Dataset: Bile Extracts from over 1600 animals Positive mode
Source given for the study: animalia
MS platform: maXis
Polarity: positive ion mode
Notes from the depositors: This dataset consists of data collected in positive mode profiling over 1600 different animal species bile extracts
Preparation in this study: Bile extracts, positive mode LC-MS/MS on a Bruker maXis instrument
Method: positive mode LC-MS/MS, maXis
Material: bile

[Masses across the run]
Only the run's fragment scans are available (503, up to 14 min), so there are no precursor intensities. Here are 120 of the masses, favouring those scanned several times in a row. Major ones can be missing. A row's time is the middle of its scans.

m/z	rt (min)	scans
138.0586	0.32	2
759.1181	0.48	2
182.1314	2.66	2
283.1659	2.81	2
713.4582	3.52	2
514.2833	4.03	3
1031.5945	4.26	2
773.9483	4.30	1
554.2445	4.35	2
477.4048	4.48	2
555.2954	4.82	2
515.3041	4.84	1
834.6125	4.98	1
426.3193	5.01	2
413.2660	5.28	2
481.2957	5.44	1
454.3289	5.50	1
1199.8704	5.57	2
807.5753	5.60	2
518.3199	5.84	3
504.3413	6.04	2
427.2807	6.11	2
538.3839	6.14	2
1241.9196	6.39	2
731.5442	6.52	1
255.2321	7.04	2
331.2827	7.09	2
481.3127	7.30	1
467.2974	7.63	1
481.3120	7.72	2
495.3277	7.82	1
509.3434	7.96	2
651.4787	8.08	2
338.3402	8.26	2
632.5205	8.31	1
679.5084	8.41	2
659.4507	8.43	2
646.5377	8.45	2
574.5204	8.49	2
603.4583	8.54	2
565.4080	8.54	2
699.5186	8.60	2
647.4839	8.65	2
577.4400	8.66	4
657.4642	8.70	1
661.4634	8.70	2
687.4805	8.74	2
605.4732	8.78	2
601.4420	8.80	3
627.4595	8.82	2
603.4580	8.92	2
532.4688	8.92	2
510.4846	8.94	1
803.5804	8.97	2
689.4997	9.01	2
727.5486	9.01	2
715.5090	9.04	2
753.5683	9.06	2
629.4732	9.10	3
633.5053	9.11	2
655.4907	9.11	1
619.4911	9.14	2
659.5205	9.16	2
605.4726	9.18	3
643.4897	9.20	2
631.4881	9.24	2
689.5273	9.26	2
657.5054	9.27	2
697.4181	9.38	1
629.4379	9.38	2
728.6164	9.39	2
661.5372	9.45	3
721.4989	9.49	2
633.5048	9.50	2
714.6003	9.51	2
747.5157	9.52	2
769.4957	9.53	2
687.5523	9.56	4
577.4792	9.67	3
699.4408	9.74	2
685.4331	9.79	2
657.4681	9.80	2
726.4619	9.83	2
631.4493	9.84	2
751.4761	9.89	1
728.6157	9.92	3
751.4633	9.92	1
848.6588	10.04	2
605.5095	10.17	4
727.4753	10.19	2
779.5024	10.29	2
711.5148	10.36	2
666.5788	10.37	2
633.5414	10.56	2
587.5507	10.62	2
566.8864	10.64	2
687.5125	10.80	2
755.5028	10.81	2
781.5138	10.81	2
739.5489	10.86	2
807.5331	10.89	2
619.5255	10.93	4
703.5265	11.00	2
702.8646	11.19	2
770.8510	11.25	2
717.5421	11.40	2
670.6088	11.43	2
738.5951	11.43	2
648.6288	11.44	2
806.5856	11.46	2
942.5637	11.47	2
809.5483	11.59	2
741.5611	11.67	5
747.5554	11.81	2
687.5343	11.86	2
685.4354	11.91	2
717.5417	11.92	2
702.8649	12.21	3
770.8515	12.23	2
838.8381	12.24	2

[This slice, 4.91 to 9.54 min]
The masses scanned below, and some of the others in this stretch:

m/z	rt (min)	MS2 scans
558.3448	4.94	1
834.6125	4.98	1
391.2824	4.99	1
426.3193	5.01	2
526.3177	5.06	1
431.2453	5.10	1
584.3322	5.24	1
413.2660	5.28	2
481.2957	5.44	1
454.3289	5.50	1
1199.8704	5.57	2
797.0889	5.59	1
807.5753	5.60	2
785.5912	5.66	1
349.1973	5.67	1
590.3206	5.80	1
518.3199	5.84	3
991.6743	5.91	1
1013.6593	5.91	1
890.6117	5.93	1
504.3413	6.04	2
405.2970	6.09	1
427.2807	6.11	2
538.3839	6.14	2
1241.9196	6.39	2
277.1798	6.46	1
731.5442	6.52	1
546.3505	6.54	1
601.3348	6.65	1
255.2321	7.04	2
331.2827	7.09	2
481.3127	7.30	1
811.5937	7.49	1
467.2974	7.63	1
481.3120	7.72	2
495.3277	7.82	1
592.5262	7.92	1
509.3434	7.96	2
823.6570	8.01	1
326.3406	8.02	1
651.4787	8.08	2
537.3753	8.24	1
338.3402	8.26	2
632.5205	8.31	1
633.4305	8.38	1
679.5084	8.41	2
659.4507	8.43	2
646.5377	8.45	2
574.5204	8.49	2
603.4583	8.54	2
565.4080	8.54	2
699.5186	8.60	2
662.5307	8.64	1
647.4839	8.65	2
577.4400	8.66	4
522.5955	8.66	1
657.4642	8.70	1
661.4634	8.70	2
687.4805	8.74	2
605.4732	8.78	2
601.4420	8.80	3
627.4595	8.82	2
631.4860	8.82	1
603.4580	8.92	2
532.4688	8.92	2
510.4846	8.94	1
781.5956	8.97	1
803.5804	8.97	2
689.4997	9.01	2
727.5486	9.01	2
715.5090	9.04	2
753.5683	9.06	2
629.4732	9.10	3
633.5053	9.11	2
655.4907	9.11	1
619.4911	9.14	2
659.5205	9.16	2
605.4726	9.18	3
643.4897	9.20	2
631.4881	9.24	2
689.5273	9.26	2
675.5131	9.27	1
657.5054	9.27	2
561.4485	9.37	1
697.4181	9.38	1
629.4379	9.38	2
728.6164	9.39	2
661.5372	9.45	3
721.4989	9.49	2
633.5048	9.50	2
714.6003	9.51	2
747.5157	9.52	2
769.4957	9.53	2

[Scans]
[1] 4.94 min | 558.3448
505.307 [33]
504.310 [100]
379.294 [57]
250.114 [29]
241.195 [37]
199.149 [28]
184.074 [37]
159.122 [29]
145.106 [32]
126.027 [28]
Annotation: Precursor loses 3 H2O to 504.310. No formula scored well. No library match.

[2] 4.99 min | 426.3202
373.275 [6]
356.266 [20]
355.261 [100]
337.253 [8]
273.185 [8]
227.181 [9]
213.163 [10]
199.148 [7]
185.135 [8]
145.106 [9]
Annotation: Likely formula C24H40O5 ([M+NH4]+, ion C24H44NO5+). Confidence 0.84. Class: Steroids and steroid derivatives. A better scan would help confirm this.
Peak assignments: m/z 199.148 C15H19+ | m/z 213.163 C16H21+ | m/z 227.181 C17H23+ | m/z 337.253 C24H33O+ | m/z 355.261 C24H35O2+ | m/z 373.275 C24H37O3+
Ranked candidates for C24H40O5 [M+NH4]+: Muricholic acid, CC(CCC(=O)O)C1CCC2C3C(O)C(O)C4CC(O)CCC4(C)C3CCC12C: 0.25 | cholic acid, CC(CCC(=O)O)C1CCC2C3C(O)CC4CC(O)CCC4(C)C3CC(O)C12C: 0.12 | CC(CCC(=O)O)C1CC(O)C2C3CCC4CC(O)CCC4(C)C3C(O)CC12C: 0.04 | something else: 0.59

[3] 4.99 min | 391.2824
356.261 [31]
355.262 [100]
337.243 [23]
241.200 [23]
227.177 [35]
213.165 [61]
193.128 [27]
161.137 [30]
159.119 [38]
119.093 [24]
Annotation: Composition C24H39O4+; not identified further. Some main peaks are unassigned, so the spectrum may be mixed.

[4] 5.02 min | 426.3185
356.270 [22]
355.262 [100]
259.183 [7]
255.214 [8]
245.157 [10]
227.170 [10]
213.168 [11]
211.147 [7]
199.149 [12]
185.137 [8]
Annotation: [M+NH4]+ of C24H40O5; probably cholic acid, CC(CCC(=O)O)C1CCC2C3C(O)CC4CC(O)CCC4(C)C3CC(O)C12C or a near isomer. Confidence 0.70. Class: Steroids and steroid derivatives.
Peak assignments: m/z 199.149 C15H19+ | m/z 211.147 C16H19+ | m/z 355.262 C24H35O2+
Ranked candidates for C24H40O5 [M+NH4]+: cholic acid, CC(CCC(=O)O)C1CCC2C3C(O)CC4CC(O)CCC4(C)C3CC(O)C12C: 0.07 | 1beta,3alpha,7alpha-Trihydroxy-5beta-cholan-24-oic Acid, CC(CCC(=O)O)C1CCC2C3C(O)CC4CC(O)CC(O)C4(C)C3CCC12C: 0.04 | something else: 0.89

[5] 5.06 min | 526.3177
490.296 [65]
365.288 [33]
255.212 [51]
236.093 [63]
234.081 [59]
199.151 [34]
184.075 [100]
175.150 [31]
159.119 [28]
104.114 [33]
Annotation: Precursor loses 2 H2O to 490.296. No formula scored well. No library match.

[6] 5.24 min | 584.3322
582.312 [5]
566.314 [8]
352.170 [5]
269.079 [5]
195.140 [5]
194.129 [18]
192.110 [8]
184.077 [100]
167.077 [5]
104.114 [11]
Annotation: Best ion formula, uncertain: C30H51NO8P+. A better scan would help confirm this. Confidence 0.70.
Peak assignments: m/z 184.077 C12H10NO+ | m/z 352.170 C18H27NO4P+

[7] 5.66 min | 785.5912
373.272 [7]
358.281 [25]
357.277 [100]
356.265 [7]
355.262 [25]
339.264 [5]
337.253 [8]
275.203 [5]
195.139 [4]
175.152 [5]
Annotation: Composition C48H81O8+; not identified further. Confidence 1.00. Class: Steroids and steroid derivatives.
Peak assignments: m/z 195.139 C12H19O2+ | m/z 275.203 C18H27O2+ | m/z 337.253 C24H33O+ | m/z 339.264 C24H35O+ | m/z 355.262 C24H35O2+ | m/z 357.277 C24H37O2+ | m/z 373.272 C24H37O3+

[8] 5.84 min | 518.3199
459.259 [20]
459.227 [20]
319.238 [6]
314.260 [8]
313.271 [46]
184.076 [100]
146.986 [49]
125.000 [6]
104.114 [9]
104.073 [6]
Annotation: Composition C24H50NNaO7P+; not identified further. Confidence 0.94. Class: Glycerophospholipids. A better scan would help confirm this.
Peak assignments: m/z 184.076 C12H10NO+ | m/z 313.271 C19H37O3+

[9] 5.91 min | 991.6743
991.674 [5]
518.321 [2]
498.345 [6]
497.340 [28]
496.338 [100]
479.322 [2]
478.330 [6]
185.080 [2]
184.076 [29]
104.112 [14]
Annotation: Composition C48H101N2O14P2+; not identified further. Confidence 0.98. Class: Glycerophospholipids.
Peak assignments: m/z 184.076 C12H10NO+ | m/z 991.674 C48H101N2O14P2+ precursor

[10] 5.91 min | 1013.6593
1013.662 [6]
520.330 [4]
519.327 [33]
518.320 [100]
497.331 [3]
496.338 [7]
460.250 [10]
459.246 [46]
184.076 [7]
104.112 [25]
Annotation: Composition C48H100N2NaO14P2+; not identified further. Confidence 0.99. Class: Glycerophospholipids.
Peak assignments: m/z 184.076 C12H10NO+ | m/z 1013.662 C48H100N2NaO14P2+ precursor

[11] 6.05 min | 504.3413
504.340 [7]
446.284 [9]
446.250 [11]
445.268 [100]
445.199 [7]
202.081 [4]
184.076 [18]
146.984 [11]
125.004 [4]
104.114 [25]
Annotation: A weak lead: LPC O-16:0, C24H52NO6P, [M+Na]+. A better scan would help confirm this. Confidence 0.55.
Peak assignments: m/z 146.984 C4H4O4P+ | m/z 445.268 C21H43NaO6P+ | m/z 504.340 C24H52NNaO6P+ precursor

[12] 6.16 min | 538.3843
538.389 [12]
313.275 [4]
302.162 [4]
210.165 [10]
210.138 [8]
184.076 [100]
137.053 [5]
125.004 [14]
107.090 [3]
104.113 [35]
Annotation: A weak lead: LPC 19:0, C27H56NO7P, [M+H]+. A better scan would help confirm this. Confidence 0.52.
Peak assignments: m/z 184.076 C12H10NO+ | m/z 538.389 C27H57NO7P+ precursor

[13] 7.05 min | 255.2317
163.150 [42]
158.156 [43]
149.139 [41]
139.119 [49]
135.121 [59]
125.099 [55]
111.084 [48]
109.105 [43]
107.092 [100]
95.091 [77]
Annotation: Composition C16H31O2+; not identified further. A better scan would help confirm this. Some main peaks are unassigned, so the spectrum may be mixed.

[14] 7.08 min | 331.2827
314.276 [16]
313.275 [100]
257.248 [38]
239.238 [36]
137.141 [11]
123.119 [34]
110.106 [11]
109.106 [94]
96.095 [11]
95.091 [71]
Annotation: Best ion formula, uncertain: C19H39O4+. A better scan would help confirm this. Some main peaks are unassigned, so the spectrum may be mixed.

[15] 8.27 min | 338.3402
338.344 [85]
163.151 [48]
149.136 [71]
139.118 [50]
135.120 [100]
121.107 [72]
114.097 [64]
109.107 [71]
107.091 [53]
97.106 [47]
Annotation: Best ion formula, uncertain: C22H44NO+. Some main peaks are unassigned, so the spectrum may be mixed.

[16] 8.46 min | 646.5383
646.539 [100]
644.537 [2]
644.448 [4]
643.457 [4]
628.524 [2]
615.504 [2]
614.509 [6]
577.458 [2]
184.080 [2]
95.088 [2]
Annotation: Best ion formula, uncertain: C40H72NO5+. A better scan would help confirm this.

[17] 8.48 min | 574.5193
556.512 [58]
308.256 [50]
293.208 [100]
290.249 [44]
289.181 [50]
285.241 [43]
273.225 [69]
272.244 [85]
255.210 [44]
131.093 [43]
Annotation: Best ion formula, uncertain: C37H68NO3+.

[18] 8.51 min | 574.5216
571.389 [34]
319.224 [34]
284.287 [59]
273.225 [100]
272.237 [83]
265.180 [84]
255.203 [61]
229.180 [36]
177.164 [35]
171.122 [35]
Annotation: Best ion formula, uncertain: C37H68NO3+. A better scan would help confirm this.

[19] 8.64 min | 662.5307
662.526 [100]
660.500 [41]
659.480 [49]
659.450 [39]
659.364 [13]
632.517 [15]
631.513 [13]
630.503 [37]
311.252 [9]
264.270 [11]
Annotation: Precursor loses CH2O to 632.517, CH4O to 630.503. No formula scored well. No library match.

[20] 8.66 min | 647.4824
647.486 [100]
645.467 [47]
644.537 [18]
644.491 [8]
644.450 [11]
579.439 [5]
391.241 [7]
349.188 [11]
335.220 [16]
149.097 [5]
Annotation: Best ion formula, uncertain: C37H68NaO7+. A better scan would help confirm this.

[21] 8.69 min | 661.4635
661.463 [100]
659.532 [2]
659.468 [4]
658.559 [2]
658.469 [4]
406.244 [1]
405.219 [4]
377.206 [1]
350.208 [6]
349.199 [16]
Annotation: Best ion formula, uncertain: C37H66NaO8+. Confidence 0.56.
Peak assignments: m/z 405.219 C21H34NaO6+ | m/z 661.463 C37H66NaO8+ precursor

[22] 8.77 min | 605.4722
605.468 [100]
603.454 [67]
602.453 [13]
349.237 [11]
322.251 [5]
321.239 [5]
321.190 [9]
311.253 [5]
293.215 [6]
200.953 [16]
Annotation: Best ion formula, uncertain: C35H66NaO6+. A better scan would help confirm this.

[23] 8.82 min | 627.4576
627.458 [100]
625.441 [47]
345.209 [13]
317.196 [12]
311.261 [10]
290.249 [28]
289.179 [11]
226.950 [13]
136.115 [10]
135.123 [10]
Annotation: Best ion formula, uncertain: C39H63O6+. A better scan would help confirm this.

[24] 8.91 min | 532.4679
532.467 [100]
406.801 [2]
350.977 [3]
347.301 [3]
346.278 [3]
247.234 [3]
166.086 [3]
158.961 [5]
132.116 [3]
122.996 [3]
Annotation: Best ion formula, uncertain: C34H62NO3+. A better scan would help confirm this.

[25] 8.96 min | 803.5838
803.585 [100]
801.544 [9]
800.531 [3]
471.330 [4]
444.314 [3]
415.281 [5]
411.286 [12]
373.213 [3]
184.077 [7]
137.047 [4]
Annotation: Composition C49H80NaO7+; not identified further. Confidence 0.96. Class: Steroids and steroid derivatives. This ion alone may not settle the call.

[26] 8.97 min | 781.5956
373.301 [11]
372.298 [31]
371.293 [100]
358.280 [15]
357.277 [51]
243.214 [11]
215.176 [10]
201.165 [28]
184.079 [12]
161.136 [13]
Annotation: Likely formula C49H80O7 ([M+H]+, ion C49H81O7+). Confidence 0.71. Class: Steroids and steroid derivatives.
Peak assignments: m/z 201.165 C15H21+ | m/z 357.277 C24H37O2+ | m/z 371.293 C25H39O2+
Ranked candidates for C49H80O7 [M+H]+: COC(=O)CCC(C)C1CCC2C3C(O)CC4CC(OC(=O)CCC(C)C5CCC6C7C(O)CC8CC(O)CCC8(C)C7CCC56C)CCC4(C)C3CCC12C (in silico): 0.07 | CCCC(C)C1CCC2C3C(C(=O)OC4CCC5(C)C(CCC6C5CC(O)C5(C)C(C(C)CCC(=O)O)CCC65)C4)CC4CC(O)CCC4(C)C3CC(O)C12C: 0.04 | CC(CCC(=O)OC1CCC2(C)C(C1)CC(O)C1C2CCC2(C)C1CCC2(C)C(C)CCC(=O)O)C1CCC2C3C(O)CC4CC(O)CCC4(C)C3CCC12C: 0.03 | something else: 0.86

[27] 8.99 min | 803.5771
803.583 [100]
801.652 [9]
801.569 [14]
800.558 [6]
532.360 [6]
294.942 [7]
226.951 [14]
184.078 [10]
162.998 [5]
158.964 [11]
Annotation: Appears at about the same time as scan 26, and together they fit one molecule, C49H80O7, as [M+H]+ there and [M+Na]+ here. That would make the ion C49H80NaO7+.

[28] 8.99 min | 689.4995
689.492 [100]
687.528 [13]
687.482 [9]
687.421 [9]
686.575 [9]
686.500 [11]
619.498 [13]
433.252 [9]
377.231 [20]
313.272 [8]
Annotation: No formula scored well. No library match.

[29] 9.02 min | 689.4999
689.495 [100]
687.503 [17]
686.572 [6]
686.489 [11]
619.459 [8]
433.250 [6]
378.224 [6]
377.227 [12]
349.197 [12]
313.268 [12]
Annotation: No formula scored well. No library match.

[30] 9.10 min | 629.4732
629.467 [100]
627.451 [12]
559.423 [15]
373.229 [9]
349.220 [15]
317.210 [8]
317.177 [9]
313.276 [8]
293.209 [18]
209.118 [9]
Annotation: Best ion formula, uncertain: C37H66NaO6+.
Peak assignments: m/z 209.118 C12H17O3+ | m/z 313.276 C19H37O3+ | m/z 317.177 C19H25O4+ | m/z 629.467 C37H66NaO6+ precursor

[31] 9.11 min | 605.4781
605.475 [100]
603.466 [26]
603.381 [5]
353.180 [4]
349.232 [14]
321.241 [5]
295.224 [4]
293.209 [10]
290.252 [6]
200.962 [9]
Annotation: Best ion formula, uncertain: C37H65O6+. A better scan would help confirm this.

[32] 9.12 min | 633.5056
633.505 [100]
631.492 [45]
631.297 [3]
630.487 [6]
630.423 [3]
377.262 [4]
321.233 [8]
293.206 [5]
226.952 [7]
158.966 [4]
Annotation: Best ion formula, uncertain: C39H69O6+. A better scan would help confirm this.

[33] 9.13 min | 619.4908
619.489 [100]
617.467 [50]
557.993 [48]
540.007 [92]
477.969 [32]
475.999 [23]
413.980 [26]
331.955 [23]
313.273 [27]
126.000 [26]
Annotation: Best ion formula, uncertain: C38H67O6+. A better scan would help confirm this. Some main peaks are unassigned, so the spectrum may be mixed.

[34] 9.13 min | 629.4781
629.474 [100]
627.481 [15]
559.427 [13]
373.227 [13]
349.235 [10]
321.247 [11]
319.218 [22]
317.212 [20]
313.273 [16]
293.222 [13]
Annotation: Best ion formula, uncertain: C37H66NaO6+. A better scan would help confirm this.

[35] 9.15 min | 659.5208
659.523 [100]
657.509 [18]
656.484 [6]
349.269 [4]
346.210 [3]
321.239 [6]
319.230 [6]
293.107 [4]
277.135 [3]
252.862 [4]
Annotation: Composition C39H72NaO6+; not identified further. A better scan would help confirm this.

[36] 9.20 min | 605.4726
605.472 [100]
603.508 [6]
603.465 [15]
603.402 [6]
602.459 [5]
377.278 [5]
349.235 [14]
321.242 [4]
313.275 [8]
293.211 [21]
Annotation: Best ion formula, uncertain: C37H65O6+. A better scan would help confirm this.

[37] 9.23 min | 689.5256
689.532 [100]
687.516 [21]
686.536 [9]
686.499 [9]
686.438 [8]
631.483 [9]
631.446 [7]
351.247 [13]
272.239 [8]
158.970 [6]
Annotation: Best ion formula, uncertain: C40H74NaO7+. A better scan would help confirm this.

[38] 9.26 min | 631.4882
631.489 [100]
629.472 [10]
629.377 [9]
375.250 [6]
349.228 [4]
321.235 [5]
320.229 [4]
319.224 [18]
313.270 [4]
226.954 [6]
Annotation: Composition C37H68NaO6+; not identified further. A better scan would help confirm this.

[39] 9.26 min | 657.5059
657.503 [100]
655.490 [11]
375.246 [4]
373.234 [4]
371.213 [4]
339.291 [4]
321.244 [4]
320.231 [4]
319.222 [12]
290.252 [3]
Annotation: Best ion formula, uncertain: C39H70NaO6+. A better scan would help confirm this. Confidence 0.81.
Peak assignments: m/z 319.222 C18H32NaO3+ | m/z 321.244 C20H33O3+ | m/z 339.291 C21H39O3+ | m/z 373.234 C21H34NaO4+ | m/z 375.246 C21H36NaO4+ | m/z 657.503 C39H70NaO6+ precursor

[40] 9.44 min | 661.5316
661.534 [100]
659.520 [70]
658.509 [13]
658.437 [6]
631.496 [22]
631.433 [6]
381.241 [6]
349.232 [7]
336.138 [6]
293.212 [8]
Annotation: Best ion formula, uncertain: C39H72NaO6+.

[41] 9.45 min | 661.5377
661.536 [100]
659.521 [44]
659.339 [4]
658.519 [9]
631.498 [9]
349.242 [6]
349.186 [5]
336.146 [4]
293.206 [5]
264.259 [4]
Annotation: Best ion formula, uncertain: C41H73O6+. A better scan would help confirm this.

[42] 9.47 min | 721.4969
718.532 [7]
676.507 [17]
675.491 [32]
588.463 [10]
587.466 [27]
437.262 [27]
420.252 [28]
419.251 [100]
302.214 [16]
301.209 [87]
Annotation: Precursor loses CH2O2 to 675.491. Ranked ion formulas (unconfirmed): C40H69N2O9+, score 0.16. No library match.

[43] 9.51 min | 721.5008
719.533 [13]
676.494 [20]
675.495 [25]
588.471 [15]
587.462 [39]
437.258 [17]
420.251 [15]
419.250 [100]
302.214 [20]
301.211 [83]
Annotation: Precursor loses CH2O2 to 675.495. Ranked ion formulas (unconfirmed): C40H69N2O9+, score 0.14. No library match.

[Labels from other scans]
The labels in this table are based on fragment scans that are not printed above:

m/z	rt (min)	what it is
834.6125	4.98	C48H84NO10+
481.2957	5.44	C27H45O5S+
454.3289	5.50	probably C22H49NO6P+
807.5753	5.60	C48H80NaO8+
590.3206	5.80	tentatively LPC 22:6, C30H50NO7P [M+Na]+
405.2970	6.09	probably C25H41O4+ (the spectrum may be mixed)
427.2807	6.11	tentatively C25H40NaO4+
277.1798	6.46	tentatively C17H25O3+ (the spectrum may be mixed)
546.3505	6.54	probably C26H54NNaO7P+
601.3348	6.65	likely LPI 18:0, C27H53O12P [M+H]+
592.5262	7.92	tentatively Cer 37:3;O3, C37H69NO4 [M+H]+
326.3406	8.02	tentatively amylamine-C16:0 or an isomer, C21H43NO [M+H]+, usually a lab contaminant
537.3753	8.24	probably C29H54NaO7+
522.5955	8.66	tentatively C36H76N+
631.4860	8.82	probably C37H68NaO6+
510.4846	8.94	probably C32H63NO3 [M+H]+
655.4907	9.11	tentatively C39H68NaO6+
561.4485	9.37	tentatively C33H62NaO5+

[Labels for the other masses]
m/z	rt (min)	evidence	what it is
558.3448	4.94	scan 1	unknown
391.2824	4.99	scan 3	probably C24H39O4+ (the spectrum may be mixed)
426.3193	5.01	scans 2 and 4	likely cholic acid or an isomer, C24H40O5 [M+NH4]+
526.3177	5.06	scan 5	unknown
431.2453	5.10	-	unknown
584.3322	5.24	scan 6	tentatively C30H51NO8P+
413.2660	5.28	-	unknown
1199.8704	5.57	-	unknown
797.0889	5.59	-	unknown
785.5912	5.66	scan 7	C48H81O8+
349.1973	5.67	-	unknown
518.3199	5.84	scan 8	probably C24H50NNaO7P+
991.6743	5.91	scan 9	C48H101N2O14P2+
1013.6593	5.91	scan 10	C48H100N2NaO14P2+
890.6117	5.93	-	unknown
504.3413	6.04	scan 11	tentatively LPC O-16:0, C24H52NO6P [M+Na]+
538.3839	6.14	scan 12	tentatively LPC 19:0, C27H56NO7P [M+H]+
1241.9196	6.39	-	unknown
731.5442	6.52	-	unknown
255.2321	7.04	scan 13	probably C16H31O2+ (the spectrum may be mixed)
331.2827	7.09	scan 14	tentatively C19H39O4+ (the spectrum may be mixed)
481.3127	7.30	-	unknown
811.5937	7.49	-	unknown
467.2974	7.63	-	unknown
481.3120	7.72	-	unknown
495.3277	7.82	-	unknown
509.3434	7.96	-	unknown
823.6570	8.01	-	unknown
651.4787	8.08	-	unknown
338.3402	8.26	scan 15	tentatively C22H44NO+ (the spectrum may be mixed)
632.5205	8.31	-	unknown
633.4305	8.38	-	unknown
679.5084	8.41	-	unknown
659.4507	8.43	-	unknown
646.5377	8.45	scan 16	tentatively C40H72NO5+
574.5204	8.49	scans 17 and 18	tentatively C37H68NO3+
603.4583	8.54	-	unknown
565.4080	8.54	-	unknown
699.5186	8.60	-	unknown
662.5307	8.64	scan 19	unknown
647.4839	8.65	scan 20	tentatively C37H68NaO7+
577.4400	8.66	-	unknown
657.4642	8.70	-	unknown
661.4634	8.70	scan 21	tentatively C37H66NaO8+
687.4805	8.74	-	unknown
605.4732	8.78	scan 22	tentatively C35H66NaO6+
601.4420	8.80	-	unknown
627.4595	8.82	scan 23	tentatively C39H63O6+
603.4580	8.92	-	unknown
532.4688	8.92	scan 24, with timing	tentatively C34H62NO3+, though it may just be [M+Na]+ of the molecule that gives 510.4846 (C32H63NO3)
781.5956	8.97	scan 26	probably C49H80O7 [M+H]+
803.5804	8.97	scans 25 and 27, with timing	probably [M+Na]+ of the molecule that gives 781.5956 (C49H80O7)
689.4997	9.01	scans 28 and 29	unknown
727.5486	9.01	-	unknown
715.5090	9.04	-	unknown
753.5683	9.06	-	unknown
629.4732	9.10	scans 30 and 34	tentatively C37H66NaO6+
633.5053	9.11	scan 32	tentatively C39H69O6+
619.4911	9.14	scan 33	tentatively C38H67O6+ (the spectrum may be mixed)
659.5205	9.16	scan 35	probably C39H72NaO6+
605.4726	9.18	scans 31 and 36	tentatively C37H65O6+
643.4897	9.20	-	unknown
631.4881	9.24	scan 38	probably C37H68NaO6+
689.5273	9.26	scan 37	tentatively C40H74NaO7+
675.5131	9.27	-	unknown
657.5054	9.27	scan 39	tentatively C39H70NaO6+
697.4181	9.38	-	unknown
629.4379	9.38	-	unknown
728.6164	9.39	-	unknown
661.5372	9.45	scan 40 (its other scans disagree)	perhaps an isotope peak of C39H72NaO6+
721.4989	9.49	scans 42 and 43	unknown
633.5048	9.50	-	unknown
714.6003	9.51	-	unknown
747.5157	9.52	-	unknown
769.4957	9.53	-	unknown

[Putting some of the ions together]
- At 8.97 min, 2 masses probably come from one molecule, C49H80O7: 781.5956 [M+H]+ and 803.5804 [M+Na]+.